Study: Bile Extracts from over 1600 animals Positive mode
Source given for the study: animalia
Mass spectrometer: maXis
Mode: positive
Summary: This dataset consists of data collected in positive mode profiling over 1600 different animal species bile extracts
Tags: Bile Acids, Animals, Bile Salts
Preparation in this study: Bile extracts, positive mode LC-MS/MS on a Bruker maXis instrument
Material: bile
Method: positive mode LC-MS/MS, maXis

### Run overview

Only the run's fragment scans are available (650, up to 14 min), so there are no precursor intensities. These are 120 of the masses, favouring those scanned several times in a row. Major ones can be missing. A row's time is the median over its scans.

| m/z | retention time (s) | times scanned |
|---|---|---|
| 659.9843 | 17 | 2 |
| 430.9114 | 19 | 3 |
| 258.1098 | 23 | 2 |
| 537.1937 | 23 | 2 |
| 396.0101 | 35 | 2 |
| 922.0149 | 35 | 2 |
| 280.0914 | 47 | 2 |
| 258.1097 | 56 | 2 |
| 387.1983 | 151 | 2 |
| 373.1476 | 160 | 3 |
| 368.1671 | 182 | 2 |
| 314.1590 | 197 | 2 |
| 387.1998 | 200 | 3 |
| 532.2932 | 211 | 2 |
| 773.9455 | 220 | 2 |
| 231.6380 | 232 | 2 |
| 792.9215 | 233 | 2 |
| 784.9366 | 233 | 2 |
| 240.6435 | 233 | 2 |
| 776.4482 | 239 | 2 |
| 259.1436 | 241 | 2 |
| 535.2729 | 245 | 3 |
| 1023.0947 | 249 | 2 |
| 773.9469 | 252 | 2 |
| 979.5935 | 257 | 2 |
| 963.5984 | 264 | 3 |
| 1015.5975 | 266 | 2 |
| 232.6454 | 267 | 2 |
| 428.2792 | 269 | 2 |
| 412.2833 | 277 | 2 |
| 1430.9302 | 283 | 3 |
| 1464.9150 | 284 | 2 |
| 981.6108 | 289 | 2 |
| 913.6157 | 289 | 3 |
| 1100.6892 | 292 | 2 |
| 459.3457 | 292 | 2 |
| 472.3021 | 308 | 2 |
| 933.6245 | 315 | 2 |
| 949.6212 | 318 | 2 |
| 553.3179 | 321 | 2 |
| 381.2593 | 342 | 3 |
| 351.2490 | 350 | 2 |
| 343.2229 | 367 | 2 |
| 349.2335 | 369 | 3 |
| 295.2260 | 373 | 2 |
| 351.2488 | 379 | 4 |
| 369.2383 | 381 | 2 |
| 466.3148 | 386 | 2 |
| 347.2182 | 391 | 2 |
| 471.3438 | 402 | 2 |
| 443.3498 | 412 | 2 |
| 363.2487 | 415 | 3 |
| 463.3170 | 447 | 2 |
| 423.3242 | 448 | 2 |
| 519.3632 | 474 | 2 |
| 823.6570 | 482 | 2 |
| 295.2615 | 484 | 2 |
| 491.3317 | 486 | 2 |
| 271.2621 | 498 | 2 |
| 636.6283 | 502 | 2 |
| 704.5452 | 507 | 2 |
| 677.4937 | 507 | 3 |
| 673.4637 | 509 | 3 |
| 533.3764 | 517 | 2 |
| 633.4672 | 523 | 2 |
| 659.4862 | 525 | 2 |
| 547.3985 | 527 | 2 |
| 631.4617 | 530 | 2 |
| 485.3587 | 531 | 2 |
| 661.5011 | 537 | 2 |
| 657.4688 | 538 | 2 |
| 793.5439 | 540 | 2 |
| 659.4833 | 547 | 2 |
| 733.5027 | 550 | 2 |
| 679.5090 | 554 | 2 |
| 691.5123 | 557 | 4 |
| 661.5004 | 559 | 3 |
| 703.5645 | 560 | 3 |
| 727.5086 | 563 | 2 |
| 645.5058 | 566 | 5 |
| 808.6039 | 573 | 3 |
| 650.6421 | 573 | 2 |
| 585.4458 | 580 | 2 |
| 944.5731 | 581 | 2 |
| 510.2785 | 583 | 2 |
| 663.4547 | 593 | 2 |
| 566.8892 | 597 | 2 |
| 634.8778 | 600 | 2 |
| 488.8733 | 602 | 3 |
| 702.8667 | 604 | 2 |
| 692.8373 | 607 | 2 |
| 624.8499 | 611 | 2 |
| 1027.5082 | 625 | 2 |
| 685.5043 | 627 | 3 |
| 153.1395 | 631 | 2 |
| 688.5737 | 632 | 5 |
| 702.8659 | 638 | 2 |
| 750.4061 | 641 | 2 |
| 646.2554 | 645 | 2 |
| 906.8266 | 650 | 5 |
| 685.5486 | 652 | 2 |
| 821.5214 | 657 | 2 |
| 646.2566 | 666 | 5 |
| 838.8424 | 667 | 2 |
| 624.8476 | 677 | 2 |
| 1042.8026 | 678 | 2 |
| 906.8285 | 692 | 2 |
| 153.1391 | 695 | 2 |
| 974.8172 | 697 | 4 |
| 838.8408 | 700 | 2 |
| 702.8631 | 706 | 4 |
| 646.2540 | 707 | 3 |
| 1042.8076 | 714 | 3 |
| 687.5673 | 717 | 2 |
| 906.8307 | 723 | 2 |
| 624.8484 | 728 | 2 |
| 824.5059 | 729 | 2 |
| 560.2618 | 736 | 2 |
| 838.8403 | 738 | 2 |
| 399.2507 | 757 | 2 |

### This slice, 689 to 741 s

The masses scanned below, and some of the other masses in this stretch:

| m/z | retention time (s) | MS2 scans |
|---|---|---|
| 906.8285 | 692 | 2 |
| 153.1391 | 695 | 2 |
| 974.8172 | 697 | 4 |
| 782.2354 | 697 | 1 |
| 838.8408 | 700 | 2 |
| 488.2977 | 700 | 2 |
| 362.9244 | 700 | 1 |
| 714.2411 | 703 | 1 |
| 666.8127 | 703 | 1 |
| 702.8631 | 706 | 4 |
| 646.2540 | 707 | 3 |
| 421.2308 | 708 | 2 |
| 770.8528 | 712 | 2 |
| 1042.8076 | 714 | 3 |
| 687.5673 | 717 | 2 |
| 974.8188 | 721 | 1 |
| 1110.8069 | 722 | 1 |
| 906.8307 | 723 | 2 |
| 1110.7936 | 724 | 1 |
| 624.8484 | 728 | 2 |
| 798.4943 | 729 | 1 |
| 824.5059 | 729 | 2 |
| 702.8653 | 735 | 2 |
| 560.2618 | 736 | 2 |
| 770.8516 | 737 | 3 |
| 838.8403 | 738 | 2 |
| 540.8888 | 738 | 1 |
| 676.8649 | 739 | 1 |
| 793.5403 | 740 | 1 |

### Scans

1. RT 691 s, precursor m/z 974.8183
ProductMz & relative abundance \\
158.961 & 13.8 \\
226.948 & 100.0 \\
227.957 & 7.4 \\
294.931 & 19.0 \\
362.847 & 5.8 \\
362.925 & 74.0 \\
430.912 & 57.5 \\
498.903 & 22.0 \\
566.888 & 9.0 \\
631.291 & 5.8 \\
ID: Reads as salt cluster ion.

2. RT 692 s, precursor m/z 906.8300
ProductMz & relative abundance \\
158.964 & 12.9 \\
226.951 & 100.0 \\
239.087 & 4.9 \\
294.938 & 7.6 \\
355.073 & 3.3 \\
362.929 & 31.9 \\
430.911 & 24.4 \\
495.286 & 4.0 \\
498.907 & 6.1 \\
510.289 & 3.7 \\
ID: Reads as salt cluster ion.

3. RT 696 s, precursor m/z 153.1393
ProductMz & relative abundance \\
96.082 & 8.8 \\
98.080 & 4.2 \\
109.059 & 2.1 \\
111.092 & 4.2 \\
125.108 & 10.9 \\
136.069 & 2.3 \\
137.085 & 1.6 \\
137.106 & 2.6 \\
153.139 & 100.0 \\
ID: Best ion formula, uncertain: C9H17N2+. This scan alone may not settle the call.

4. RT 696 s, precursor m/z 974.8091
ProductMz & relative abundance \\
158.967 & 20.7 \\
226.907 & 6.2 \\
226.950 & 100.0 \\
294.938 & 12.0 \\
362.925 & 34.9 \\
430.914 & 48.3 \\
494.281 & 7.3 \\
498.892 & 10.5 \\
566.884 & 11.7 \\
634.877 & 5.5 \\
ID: Reads as salt cluster ion.

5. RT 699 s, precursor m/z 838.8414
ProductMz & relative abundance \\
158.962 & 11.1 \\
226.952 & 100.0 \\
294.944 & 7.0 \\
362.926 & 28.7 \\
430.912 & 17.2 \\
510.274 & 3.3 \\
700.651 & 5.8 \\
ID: Reads as salt cluster ion.

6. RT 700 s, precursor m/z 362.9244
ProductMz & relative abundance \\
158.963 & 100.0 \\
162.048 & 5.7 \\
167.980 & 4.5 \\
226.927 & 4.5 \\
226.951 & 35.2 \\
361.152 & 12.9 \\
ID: Reads as salt cluster ion.

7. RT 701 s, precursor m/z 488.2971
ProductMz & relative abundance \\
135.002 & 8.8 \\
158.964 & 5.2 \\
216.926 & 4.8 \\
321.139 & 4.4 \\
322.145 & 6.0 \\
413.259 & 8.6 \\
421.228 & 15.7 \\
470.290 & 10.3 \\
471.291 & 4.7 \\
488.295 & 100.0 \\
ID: Best ion formula, uncertain: C26H43NNaO6+.

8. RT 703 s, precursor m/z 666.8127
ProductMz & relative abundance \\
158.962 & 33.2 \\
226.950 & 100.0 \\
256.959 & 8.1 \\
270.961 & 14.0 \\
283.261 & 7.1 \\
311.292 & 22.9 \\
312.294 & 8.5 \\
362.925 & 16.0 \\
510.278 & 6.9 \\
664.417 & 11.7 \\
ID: Reads as inorganic or metal-containing ion.

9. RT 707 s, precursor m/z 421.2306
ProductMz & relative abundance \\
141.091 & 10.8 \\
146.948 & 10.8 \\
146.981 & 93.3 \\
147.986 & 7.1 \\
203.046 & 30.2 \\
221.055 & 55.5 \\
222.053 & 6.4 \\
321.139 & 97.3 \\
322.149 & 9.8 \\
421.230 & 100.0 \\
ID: Ion C18H39NaO7P+, likely [M+Na]+ of C18H39O7P; structure open. Class: Organic phosphoric acids and derivatives.
Peak assignments: m/z 141.091 C8H13O2+; m/z 146.981 C2H5NaO4P+; m/z 421.230 precursor
Ranked candidates for C18H39O7P [M+Na]+: 17% Tri(butoxyethyl)phosphate, CCCCOCCOP(=O)(OCCOCCCC)OCCOCCCC; 83% not listed

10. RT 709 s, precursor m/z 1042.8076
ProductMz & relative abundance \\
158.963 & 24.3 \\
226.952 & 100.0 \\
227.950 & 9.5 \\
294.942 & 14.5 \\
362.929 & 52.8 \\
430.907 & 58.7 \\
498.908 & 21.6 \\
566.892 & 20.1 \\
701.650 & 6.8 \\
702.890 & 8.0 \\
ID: Reads as salt cluster ion.

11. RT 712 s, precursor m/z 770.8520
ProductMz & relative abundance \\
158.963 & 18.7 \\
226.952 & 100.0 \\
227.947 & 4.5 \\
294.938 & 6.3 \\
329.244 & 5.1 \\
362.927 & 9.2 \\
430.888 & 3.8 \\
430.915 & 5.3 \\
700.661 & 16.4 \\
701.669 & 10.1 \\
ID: Reads as salt cluster ion.

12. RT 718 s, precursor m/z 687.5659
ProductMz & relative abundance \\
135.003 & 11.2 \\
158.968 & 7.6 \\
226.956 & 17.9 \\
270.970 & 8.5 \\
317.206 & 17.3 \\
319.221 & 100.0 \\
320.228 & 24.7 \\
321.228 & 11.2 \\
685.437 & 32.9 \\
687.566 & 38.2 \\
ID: Probably CE 18:2;O, C45H76O3, as [M+Na]+. This scan alone may not settle the call.
Peak assignments: m/z 317.206 C18H30NaO3+; m/z 319.221 C18H32NaO3+; m/z 687.566 precursor

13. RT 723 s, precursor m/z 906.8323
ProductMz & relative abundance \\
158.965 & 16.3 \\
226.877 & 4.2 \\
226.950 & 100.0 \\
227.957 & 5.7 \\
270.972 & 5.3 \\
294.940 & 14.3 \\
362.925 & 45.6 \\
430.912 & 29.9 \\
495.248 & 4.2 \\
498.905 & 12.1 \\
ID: Likely salt cluster ion: C13H9O22F6Na12+. This scan alone may not settle the call.

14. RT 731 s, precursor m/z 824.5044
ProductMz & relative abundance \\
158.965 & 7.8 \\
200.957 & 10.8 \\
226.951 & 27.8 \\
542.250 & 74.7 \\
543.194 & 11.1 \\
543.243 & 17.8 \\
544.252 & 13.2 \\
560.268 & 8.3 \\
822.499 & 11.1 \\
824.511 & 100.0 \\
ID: Best ion formula, uncertain: C44H75NO11P+.
Peak assignments: m/z 542.250 C26H41NO9P+; m/z 543.194 C25H36O11P+; m/z 824.511 precursor

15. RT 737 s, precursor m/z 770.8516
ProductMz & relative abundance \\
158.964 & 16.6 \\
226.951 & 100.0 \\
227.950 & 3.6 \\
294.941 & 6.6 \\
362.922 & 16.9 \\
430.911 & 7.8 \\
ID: Reads as salt cluster ion. This scan alone may not settle the call.

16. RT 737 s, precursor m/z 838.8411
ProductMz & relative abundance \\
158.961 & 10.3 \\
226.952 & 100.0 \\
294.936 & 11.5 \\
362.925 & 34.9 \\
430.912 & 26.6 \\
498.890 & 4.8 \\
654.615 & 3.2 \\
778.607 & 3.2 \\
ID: Reads as salt cluster ion.

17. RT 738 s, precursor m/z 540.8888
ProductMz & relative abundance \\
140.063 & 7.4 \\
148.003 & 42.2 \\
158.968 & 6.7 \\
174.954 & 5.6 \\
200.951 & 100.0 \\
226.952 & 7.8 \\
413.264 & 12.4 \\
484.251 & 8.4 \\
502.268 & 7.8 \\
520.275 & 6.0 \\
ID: Reads as inorganic or metal-containing ion. This scan alone may not settle the call.

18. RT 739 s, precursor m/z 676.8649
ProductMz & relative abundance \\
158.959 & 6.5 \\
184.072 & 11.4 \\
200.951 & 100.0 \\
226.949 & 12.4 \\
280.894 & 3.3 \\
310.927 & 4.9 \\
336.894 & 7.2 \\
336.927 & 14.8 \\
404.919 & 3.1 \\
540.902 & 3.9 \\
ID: Reads as inorganic or metal-containing ion.

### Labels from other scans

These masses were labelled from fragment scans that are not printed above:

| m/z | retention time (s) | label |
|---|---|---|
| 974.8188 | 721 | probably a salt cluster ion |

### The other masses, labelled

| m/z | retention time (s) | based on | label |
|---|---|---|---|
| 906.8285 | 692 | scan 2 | probably a salt cluster ion |
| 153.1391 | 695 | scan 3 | tentatively C9H17N2+ |
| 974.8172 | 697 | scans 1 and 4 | probably a salt cluster ion |
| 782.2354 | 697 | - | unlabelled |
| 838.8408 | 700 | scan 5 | probably a salt cluster ion |
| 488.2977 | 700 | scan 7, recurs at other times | tentatively C26H43NNaO6+ (perhaps background, or a peak's tail) |
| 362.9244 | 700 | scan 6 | probably a salt cluster ion |
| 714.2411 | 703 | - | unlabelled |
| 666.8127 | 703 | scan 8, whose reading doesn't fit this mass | unlabelled |
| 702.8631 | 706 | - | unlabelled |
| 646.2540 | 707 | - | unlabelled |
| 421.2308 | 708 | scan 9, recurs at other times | probably C18H39O7P [M+Na]+ (perhaps background, or a peak's tail) |
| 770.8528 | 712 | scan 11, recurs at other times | probably a salt cluster ion (perhaps background, or a peak's tail) |
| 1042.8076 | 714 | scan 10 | probably a salt cluster ion |
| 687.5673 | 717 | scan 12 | likely CE 18:2;O, C45H76O3 [M+Na]+ |
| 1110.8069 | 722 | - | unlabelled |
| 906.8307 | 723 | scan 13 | probably a salt cluster ion |
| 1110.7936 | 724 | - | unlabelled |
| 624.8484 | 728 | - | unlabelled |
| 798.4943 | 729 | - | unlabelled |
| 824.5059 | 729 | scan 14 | tentatively C44H75NO11P+ |
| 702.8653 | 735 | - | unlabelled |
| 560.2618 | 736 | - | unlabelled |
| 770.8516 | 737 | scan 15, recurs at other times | probably a salt cluster ion (perhaps background, or a peak's tail) |
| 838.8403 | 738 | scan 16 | probably a salt cluster ion |
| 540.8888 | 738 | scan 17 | probably an inorganic or metal-containing ion |
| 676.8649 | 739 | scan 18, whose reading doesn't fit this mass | unlabelled |
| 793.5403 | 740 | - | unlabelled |